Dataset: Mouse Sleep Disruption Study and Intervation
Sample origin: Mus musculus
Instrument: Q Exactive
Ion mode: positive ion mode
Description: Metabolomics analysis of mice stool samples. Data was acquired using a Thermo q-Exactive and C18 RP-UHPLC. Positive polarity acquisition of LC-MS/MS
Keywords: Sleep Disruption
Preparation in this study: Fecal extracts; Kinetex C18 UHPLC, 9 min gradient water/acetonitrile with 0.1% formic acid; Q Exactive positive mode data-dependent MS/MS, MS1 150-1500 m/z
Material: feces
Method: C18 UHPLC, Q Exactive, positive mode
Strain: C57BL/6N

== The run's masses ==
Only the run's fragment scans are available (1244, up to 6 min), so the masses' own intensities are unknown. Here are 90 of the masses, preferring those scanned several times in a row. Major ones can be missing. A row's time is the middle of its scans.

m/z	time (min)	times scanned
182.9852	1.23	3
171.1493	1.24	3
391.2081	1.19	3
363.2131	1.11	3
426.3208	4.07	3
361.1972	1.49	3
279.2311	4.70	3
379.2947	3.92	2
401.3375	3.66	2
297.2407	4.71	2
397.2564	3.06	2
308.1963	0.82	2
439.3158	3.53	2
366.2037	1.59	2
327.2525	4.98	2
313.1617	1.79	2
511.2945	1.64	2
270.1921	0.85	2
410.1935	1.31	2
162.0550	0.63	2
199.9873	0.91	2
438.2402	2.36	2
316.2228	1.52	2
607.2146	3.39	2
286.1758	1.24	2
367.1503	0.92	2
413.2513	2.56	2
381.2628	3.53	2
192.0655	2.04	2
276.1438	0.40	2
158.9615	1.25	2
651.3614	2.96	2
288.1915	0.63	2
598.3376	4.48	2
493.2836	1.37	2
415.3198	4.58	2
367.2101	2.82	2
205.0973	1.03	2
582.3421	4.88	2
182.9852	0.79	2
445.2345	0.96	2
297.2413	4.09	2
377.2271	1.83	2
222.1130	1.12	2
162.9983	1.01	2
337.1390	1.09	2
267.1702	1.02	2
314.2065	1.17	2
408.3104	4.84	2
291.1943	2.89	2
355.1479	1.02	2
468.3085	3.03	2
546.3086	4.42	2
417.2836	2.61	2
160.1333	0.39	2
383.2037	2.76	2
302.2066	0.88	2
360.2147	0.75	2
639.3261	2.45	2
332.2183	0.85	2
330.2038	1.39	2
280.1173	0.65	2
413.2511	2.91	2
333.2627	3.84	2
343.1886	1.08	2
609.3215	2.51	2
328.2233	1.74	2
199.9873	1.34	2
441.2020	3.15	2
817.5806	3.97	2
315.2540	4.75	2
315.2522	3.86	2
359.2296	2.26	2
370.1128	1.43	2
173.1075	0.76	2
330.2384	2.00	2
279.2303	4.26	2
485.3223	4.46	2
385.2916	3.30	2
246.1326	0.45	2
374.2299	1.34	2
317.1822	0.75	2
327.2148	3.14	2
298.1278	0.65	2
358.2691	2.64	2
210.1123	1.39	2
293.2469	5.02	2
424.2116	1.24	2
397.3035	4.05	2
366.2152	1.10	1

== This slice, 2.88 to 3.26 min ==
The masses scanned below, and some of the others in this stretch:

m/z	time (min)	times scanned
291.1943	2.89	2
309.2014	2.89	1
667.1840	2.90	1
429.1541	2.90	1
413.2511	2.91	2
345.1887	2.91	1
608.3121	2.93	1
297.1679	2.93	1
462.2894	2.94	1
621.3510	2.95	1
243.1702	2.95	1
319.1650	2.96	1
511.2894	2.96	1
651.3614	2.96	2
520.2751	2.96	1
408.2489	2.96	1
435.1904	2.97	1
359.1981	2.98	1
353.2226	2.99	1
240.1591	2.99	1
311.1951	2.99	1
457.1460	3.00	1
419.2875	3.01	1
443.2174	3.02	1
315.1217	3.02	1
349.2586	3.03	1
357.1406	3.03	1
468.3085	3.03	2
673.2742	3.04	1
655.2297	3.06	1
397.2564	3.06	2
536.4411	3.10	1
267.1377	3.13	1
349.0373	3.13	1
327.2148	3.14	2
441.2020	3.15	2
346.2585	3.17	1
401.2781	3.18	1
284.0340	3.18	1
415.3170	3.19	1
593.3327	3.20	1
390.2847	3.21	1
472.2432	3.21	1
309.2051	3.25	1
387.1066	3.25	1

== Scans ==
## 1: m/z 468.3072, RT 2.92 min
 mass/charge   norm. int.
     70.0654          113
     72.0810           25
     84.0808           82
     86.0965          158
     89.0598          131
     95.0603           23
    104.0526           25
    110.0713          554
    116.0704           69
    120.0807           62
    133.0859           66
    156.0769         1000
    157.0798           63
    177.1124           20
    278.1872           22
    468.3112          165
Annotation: Ion formula probably C24H42N3O6+. A better scan would help confirm this.
Assigned peaks: 468.3112 C24H42N3O6+ precursor; 156.0769 C6H10N3O2+; 120.0807 C8H10N+; 116.0704 C5H10NO2+; 110.0713 C5H8N3+; 86.0965 C5H12N+; 84.0808 C5H10N+; 70.0654 C4H8N+

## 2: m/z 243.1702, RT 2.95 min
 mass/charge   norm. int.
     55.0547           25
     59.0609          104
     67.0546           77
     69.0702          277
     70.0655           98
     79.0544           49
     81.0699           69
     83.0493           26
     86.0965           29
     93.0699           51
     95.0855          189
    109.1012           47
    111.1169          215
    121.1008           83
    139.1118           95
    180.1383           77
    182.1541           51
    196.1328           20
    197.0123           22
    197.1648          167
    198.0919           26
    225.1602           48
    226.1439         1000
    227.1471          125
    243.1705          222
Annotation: Ion C12H23N2O3+, likely [M+H]+ of C12H22N2O3; structure open.
Assigned peaks: 243.1705 C12H23N2O3+ precursor; 226.1439 C12H20NO3+ (loss of NH3); 225.1602 C12H21N2O2+ (loss of H2O); 197.1648 C11H21N2O+ (loss of CH2O2); 182.1541 C11H20NO+ (loss of CH3NO2); 180.1383 C11H18NO+ (loss of CH5NO2); 139.1118 C9H15O+; 121.1008 C9H13+; 111.1169 C8H15+; 109.1012 C8H13+; 95.0855 C7H11+; 93.0699 C7H9+; 81.0699 C6H9+; 79.0544 C6H7+; 70.0655 C4H8N+; 69.0702 C5H9+; 67.0546 C5H7+; 59.0609 C2H7N2+

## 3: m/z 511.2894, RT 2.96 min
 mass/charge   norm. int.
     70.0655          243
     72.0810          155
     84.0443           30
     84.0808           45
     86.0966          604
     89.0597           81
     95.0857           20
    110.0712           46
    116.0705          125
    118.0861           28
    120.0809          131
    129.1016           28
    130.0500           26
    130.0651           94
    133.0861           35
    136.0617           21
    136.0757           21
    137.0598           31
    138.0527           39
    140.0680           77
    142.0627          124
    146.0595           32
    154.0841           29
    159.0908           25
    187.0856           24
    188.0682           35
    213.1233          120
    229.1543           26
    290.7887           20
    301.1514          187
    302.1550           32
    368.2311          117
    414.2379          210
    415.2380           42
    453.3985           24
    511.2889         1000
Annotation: Ion C26H40N4NaO5+, likely [M+Na]+ of C26H40N4O5; structure open.
Assigned peaks: 511.2889 C26H40N4NaO5+ precursor; 229.1543 C11H21N2O3+; 213.1233 C10H17N2O3+; 188.0682 C9H11NNaO2+; 187.0856 C11H11N2O+; 159.0908 C10H11N2+; 154.0841 C6H13NNaO2+; 146.0595 C9H8NO+; 142.0627 C8H9NNa+; 140.0680 C5H11NNaO2+; 138.0527 C5H9NNaO2+; 137.0598 C8H9O2+; 130.0651 C9H8N+; 130.0500 C5H8NO3+; 129.1016 C6H13N2O+; 120.0809 C8H10N+; 118.0861 C5H12NO2+; 116.0705 C5H10NO2+; 110.0712 C5H8N3+; 86.0966 C5H12N+; 84.0808 C5H10N+; 84.0443 C4H6NO+; 72.0810 C4H10N+; 70.0655 C4H8N+

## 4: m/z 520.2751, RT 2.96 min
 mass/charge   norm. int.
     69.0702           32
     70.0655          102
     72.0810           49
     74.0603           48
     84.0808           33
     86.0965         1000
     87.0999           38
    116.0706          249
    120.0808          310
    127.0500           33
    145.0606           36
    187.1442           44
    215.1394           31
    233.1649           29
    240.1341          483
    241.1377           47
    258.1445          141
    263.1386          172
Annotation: Composition C25H38N5O7+; not identified further. Class: Carboxylic acids and derivatives.
Assigned peaks: 263.1386 C14H19N2O3+; 258.1445 C11H20N3O4+; 240.1341 C11H18N3O3+; 187.1442 C9H19N2O2+; 120.0808 C8H10N+; 116.0706 C5H10NO2+; 86.0965 C5H12N+; 74.0603 C3H8NO+; 72.0810 C4H10N+; 70.0655 C4H8N+

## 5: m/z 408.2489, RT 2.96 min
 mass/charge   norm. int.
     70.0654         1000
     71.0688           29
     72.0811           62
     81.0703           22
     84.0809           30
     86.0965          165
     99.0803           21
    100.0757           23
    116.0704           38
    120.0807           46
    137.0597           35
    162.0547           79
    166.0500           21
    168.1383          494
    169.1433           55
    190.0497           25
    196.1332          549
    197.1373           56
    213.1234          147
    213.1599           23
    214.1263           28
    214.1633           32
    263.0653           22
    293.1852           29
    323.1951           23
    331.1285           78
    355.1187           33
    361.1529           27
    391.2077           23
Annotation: Ion C21H34N3O5+, likely [M+H]+ of C21H33N3O5; structure open.
Chance of each structure for C21H33N3O5 [M+H]+: CC(C)CCC(=O)N1CCCC1C(=O)N1CCCC1C(=O)N1CCCC1C(=O)O (in silico), p=20%; not listed, p=80%
Assigned peaks: 213.1234 C10H17N2O3+; 196.1332 C11H18NO2+; 168.1383 C10H18NO+; 162.0547 C9H8NO2+; 120.0807 C8H10N+; 86.0965 C5H12N+; 72.0811 C4H10N+; 70.0654 C4H8N+

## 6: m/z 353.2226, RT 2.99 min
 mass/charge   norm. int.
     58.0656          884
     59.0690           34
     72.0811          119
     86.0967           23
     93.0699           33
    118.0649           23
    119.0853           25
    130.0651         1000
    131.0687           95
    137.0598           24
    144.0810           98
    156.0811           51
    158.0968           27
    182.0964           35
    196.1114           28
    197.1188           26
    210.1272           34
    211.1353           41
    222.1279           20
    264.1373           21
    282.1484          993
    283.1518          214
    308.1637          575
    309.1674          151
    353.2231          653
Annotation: Ion formula probably C22H29N2O2+.
Assigned peaks: 353.2231 C22H29N2O2+ precursor; 308.1637 C20H22NO2+ (loss of C2H7N); 282.1484 C18H20NO2+ (loss of C4H9N); 156.0811 C11H10N+; 144.0810 C10H10N+; 130.0651 C9H8N+; 72.0811 C4H10N+; 58.0656 C3H8N+

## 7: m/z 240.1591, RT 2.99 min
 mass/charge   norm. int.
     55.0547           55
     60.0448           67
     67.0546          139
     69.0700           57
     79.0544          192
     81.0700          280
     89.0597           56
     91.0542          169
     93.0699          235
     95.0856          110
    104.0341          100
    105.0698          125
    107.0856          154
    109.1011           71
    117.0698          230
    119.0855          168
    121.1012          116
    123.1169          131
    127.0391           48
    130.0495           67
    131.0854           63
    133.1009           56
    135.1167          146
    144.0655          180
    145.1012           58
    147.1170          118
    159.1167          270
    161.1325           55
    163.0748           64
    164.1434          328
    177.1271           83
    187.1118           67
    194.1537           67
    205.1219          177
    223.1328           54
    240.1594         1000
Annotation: Ion C13H22NO3+, likely [M+H]+ of C13H21NO3; structure open.
Assigned peaks: 240.1594 C13H22NO3+ precursor; 223.1328 C13H19O3+ (loss of NH3); 205.1219 C13H17O2+ (loss of H2O + NH3); 194.1537 C12H20NO+ (loss of CH2O2); 187.1118 C13H15O+ (loss of 2 H2O + NH3); 177.1271 C12H17O+ (loss of CH5NO2); 164.1434 C11H18N+ (loss of C2H4O3); 163.0748 C10H11O2+; 161.1325 C12H17+ (loss of CH5NO3); 159.1167 C12H15+; 147.1170 C11H15+ (loss of C2H7NO3); 145.1012 C11H13+; 144.0655 C6H10NO3+ (loss of C7H12); 135.1167 C10H15+; 133.1009 C10H13+; 131.0854 C10H11+; 130.0495 C5H8NO3+; 127.0391 C6H7O3+; 123.1169 C9H15+; 121.1012 C9H13+; 119.0855 C9H11+; 117.0698 C9H9+; 109.1011 C8H13+; 107.0856 C8H11+; 105.0698 C8H9+; 104.0341 C3H6NO3+; 95.0856 C7H11+; 93.0699 C7H9+; 91.0542 C7H7+; 81.0700 C6H9+; 79.0544 C6H7+; 69.0700 C5H9+; 67.0546 C5H7+; 60.0448 C2H6NO+; 55.0547 C4H7+

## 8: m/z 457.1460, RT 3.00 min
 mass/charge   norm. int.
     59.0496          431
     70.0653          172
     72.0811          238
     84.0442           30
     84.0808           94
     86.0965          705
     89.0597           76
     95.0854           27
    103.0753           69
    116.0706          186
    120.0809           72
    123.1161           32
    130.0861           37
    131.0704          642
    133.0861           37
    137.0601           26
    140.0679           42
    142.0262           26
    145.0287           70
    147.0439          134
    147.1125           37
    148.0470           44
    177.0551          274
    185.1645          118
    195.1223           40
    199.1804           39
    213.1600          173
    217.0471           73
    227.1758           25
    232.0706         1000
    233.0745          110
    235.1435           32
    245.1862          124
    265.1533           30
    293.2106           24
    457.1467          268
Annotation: Fragments with one fitting formula: 120.0809 C8H10N+, 116.0706 C5H10NO2+, 89.0597 C4H9O2+, 86.0965 C5H12N+, 84.0808 C5H10N+, 72.0811 C4H10N+, 70.0653 C4H8N+, 59.0496 C3H7O+. Ranked ion formulas (unconfirmed): C19H25N2O11+, score 0.24.

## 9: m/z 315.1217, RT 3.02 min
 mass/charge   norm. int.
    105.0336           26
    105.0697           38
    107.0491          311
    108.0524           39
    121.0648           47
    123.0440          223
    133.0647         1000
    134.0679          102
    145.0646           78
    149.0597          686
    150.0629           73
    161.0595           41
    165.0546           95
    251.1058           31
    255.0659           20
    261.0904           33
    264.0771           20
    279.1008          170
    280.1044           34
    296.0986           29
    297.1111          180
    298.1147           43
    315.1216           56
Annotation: Composition C18H19O5+; not identified further.
Assigned peaks: 315.1216 C18H19O5+ precursor; 297.1111 C18H17O4+ (loss of H2O); 279.1008 C18H15O3+ (loss of 2 H2O); 165.0546 C9H9O3+; 161.0595 C10H9O2+; 149.0597 C9H9O2+; 145.0646 C10H9O+; 133.0647 C9H9O+; 123.0440 C7H7O2+; 121.0648 C8H9O+; 107.0491 C7H7O+

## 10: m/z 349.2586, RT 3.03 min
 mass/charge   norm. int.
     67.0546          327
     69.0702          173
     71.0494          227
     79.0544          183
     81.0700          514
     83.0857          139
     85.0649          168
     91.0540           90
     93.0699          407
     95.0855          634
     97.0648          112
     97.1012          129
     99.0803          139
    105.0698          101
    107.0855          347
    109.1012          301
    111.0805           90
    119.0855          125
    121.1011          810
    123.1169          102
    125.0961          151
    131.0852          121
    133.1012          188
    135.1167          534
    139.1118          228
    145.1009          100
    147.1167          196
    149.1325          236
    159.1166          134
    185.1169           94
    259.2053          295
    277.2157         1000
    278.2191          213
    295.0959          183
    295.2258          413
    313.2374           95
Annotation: Ion C18H37O6+, likely [M+H]+ of C18H36O6; structure open. Class: Fatty Acyls.
Chance of each structure for C18H36O6 [M+H]+: 9,10,12,13-Tetrahydroxyoctadecanoic acid, CCCCCC(O)C(O)CC(O)C(O)CCCCCCCC(=O)O, p=19%; O=C(O)CCCCCCCC(O)CCC(O)C(O)CCCCCO (in silico), p=5%; not listed, p=76%
Assigned peaks: 313.2374 C18H33O4+ (loss of 2 H2O); 295.2258 C18H31O3+ (loss of 3 H2O); 277.2157 C18H29O2+; 259.2053 C18H27O+; 185.1169 C10H17O3+; 159.1166 C12H15+; 149.1325 C11H17+; 147.1167 C11H15+; 145.1009 C11H13+; 139.1118 C9H15O+; 135.1167 C10H15+; 133.1012 C10H13+; 131.0852 C10H11+; 125.0961 C8H13O+; 123.1169 C9H15+; 121.1011 C9H13+; 119.0855 C9H11+; 111.0805 C7H11O+; 109.1012 C8H13+; 107.0855 C8H11+; 105.0698 C8H9+; 99.0803 C6H11O+; 97.1012 C7H13+; 97.0648 C6H9O+; 95.0855 C7H11+; 93.0699 C7H9+; 91.0540 C7H7+; 85.0649 C5H9O+; 83.0857 C6H11+; 81.0700 C6H9+; 79.0544 C6H7+; 71.0494 C4H7O+; 69.0702 C5H9+; 67.0546 C5H7+

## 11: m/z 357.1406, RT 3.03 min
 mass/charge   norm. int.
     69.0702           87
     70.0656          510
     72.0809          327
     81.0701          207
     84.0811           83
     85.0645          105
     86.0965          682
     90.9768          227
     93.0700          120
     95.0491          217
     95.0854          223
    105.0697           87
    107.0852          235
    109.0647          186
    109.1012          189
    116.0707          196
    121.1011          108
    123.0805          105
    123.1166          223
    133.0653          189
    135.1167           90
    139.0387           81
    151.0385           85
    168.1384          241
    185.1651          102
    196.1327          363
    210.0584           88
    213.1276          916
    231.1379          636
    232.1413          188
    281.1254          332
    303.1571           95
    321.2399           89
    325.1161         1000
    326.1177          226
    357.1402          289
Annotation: Ion C17H22N2NaO5+, likely [M+Na]+ of C17H22N2O5; structure open. Another ion of the same compound would help confirm this.
Assigned peaks: 357.1402 C17H22N2NaO5+ precursor; 325.1161 C16H18N2NaO4+ (loss of CH4O); 281.1254 C15H18N2NaO2+ (loss of C2H4O3); 231.1379 C15H19O2+; 213.1276 C15H17O+; 196.1327 C11H18NO2+; 168.1384 C10H18NO+; 151.0385 C8H7O3+; 139.0387 C7H7O3+; 135.1167 C10H15+; 133.0653 C9H9O+; 123.1166 C9H15+; 123.0805 C8H11O+; 121.1011 C9H13+; 116.0707 C5H10NO2+; 109.1012 C8H13+; 109.0647 C7H9O+; 107.0852 C8H11+; 105.0697 C8H9+; 95.0854 C7H11+; 95.0491 C6H7O+; 93.0700 C7H9+; 86.0965 C5H12N+; 85.0645 C5H9O+; 84.0811 C5H10N+; 81.0701 C6H9+; 72.0809 C4H10N+; 70.0656 C4H8N+; 69.0702 C5H9+

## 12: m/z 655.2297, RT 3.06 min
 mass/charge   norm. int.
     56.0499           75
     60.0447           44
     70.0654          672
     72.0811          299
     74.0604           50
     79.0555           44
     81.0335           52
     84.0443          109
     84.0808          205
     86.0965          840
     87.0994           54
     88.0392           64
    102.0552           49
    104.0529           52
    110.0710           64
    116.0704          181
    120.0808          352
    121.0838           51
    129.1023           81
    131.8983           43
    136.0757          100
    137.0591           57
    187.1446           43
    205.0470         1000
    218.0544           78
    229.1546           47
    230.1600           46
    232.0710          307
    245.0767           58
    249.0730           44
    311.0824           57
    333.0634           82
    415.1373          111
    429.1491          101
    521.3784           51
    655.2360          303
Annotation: Fragments with one fitting formula: 120.0808 C8H10N+, 116.0704 C5H10NO2+, 88.0392 C3H6NO2+, 86.0965 C5H12N+, 84.0808 C5H10N+, 84.0443 C4H6NO+, 74.0604 C3H8NO+, 72.0811 C4H10N+, 70.0654 C4H8N+, 56.0499 C3H6N+. Ranked ion formulas (unconfirmed): C24H39N4O17+, score 0.13.

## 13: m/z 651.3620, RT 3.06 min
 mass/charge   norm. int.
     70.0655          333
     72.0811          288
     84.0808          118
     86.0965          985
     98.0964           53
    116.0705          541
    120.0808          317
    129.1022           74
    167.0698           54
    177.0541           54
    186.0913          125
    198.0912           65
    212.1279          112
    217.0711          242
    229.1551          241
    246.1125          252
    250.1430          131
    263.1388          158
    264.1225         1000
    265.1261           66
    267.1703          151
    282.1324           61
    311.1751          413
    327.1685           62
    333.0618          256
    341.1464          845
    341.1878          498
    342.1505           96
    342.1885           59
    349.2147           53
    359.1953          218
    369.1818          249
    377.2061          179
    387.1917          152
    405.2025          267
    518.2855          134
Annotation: Ion C32H51N4O10+, likely [M+H]+ of C32H50N4O10; structure open. A better scan would help confirm this.
Assigned peaks: 518.2855 C27H40N3O7+; 405.2025 C21H29N2O6+; 387.1917 C21H27N2O5+; 377.2061 C20H29N2O5+; 369.1818 C21H25N2O4+; 311.1751 C19H23N2O2+; 282.1324 C14H20NO5+; 267.1703 C14H23N2O3+; 264.1225 C14H18NO4+; 263.1388 C14H19N2O3+; 250.1430 C14H20NO3+; 246.1125 C14H16NO3+; 229.1551 C11H21N2O3+; 212.1279 C11H18NO3+; 198.0912 C13H12NO+; 186.0913 C12H12NO+; 177.0541 C10H9O3+; 167.0698 C9H11O3+; 129.1022 C6H13N2O+; 120.0808 C8H10N+; 116.0705 C5H10NO2+; 98.0964 C6H12N+; 86.0965 C5H12N+; 84.0808 C5H10N+; 72.0811 C4H10N+; 70.0655 C4H8N+

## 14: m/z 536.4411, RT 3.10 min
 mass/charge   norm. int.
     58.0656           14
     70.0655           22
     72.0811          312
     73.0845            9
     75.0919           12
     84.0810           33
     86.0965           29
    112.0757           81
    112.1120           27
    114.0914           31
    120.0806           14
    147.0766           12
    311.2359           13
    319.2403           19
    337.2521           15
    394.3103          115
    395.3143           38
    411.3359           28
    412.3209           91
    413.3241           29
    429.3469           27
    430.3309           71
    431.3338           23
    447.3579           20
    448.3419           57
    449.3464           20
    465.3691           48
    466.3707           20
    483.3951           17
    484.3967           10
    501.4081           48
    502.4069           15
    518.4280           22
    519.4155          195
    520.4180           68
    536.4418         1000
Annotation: Ion C31H58N3O4+, likely [M+H]+ of C31H57N3O4; structure open.
Assigned peaks: 536.4418 C31H58N3O4+ precursor; 519.4155 C31H55N2O4+ (loss of NH3); 518.4280 C31H56N3O3+ (loss of H2O); 501.4081 C31H53N2O3+ (loss of H2O + NH3); 483.3951 C31H51N2O2+ (loss of 2 H2O + NH3); 465.3691 C27H49N2O4+ (loss of C4H9N); 448.3419 C27H46NO4+ (loss of C4H12N2); 447.3579 C27H47N2O3+ (loss of C4H11NO); 394.3103 C24H42O4+•; 319.2403 C19H31N2O2+; 120.0806 C8H10N+; 114.0914 C6H12NO+; 112.1120 C7H14N+; 112.0757 C6H10NO+; 86.0965 C5H12N+; 84.0810 C5H10N+; 72.0811 C4H10N+; 70.0655 C4H8N+; 58.0656 C3H8N+

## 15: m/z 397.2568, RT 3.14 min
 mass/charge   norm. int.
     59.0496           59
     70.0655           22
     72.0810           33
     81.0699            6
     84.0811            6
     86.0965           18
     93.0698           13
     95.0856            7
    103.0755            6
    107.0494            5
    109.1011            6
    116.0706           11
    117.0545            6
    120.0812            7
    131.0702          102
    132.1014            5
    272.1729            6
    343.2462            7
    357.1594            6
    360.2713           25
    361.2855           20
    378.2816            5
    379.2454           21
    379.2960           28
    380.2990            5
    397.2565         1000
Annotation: Neutral losses: H2O to 379.2454. Fragments with one fitting formula: 120.0812 C8H10N+, 117.0545 C5H9O3+, 116.0706 C5H10NO2+, 109.1011 C8H13+, 95.0856 C7H11+, 93.0698 C7H9+, 86.0965 C5H12N+, 84.0811 C5H10N+, 81.0699 C6H9+, 72.0810 C4H10N+, 70.0655 C4H8N+, 59.0496 C3H7O+.

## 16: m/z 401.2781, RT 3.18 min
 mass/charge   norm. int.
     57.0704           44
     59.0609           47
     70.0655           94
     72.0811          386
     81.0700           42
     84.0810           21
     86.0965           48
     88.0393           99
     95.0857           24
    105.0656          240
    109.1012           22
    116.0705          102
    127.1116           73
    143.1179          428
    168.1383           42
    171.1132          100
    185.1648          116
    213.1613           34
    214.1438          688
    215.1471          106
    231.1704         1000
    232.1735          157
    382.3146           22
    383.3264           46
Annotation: Fragments with one fitting formula: 116.0705 C5H10NO2+, 88.0393 C3H6NO2+, 72.0811 C4H10N+, 70.0655 C4H8N+. Ranked ion formulas (unconfirmed): C24H37N2O3+, score 0.24.

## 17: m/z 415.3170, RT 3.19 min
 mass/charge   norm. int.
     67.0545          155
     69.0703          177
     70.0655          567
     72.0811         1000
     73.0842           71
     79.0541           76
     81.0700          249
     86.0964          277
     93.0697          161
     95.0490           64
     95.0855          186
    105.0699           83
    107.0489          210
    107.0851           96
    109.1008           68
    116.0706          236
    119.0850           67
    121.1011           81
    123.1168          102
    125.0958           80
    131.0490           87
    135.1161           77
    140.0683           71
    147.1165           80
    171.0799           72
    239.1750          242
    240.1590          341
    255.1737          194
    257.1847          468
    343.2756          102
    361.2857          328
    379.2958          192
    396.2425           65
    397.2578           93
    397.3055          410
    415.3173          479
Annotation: Ion C22H43N2O5+, likely [M+H]+ of C22H42N2O5; structure open.
Assigned peaks: 415.3173 C22H43N2O5+ precursor; 397.3055 C22H41N2O4+ (loss of H2O); 379.2958 C22H39N2O3+ (loss of 2 H2O); 361.2857 C22H37N2O2+ (loss of 3 H2O); 343.2756 C22H35N2O+; 257.1847 C13H25N2O3+; 240.1590 C13H22NO3+; 239.1750 C13H23N2O2+; 171.0799 C12H11O+; 147.1165 C11H15+; 135.1161 C10H15+; 131.0490 C9H7O+; 125.0958 C8H13O+; 123.1168 C9H15+; 121.1011 C9H13+; 119.0850 C9H11+; 116.0706 C5H10NO2+; 109.1008 C8H13+; 107.0851 C8H11+; 107.0489 C7H7O+; 105.0699 C8H9+; 95.0855 C7H11+; 95.0490 C6H7O+; 93.0697 C7H9+; 86.0964 C5H12N+; 81.0700 C6H9+; 79.0541 C6H7+; 72.0811 C4H10N+; 70.0655 C4H8N+; 69.0703 C5H9+; 67.0545 C5H7+

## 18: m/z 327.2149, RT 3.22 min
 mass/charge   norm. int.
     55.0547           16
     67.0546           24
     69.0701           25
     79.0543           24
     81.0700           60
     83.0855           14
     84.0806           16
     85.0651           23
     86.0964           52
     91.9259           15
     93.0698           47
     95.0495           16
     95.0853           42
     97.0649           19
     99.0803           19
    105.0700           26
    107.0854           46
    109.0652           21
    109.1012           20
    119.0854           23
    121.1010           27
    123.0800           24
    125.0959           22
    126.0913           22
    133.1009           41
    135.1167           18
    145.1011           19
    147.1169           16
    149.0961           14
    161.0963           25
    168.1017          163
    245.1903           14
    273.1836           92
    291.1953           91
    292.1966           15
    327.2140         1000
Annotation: Neutral losses: 2 H2O to 291.1953, 3 H2O to 273.1836. Fragments with one fitting formula: 147.1169 C11H15+, 145.1011 C11H13+, 135.1167 C10H15+, 133.1009 C10H13+, 121.1010 C9H13+, 119.0854 C9H11+, 109.1012 C8H13+, 107.0854 C8H11+, 105.0700 C8H9+, 95.0853 C7H11+, 93.0698 C7H9+, 86.0964 C5H12N+, 84.0806 C5H10N+, 83.0855 C6H11+, 81.0700 C6H9+, 79.0543 C6H7+, 69.0701 C5H9+, 67.0546 C5H7+, 55.0547 C4H7+.

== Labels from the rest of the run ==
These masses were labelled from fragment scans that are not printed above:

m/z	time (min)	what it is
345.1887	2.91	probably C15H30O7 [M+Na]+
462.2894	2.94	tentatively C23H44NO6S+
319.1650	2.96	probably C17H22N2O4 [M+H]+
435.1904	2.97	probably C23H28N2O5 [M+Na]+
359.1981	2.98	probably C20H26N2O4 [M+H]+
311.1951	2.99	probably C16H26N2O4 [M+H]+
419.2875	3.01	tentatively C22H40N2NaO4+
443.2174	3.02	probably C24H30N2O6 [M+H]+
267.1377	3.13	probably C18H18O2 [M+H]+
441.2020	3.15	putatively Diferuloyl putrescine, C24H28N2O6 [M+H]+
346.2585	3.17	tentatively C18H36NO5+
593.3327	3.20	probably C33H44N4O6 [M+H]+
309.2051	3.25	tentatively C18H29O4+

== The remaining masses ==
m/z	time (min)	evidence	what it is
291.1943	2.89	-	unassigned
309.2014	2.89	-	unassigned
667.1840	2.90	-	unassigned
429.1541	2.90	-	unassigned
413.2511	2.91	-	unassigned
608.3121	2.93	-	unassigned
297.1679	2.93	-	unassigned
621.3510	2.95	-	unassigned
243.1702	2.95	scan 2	probably C12H22N2O3 [M+H]+
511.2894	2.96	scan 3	probably C26H40N4O5 [M+Na]+
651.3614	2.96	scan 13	probably C32H50N4O10 [M+H]+
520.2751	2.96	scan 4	C25H38N5O7+
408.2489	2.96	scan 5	probably C21H33N3O5 [M+H]+
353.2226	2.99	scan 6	tentatively C22H29N2O2+
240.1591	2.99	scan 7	probably C13H21NO3 [M+H]+
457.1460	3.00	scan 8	unassigned
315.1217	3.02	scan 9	C18H19O5+
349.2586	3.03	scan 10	probably C18H36O6 [M+H]+
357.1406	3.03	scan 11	probably C17H22N2O5 [M+Na]+
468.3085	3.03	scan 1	tentatively C24H42N3O6+
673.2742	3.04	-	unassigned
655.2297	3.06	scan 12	unassigned
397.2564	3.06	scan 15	unassigned
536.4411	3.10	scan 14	probably C31H57N3O4 [M+H]+
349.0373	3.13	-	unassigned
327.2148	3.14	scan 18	unassigned
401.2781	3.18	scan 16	unassigned
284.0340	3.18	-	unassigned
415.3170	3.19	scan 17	probably C22H42N2O5 [M+H]+
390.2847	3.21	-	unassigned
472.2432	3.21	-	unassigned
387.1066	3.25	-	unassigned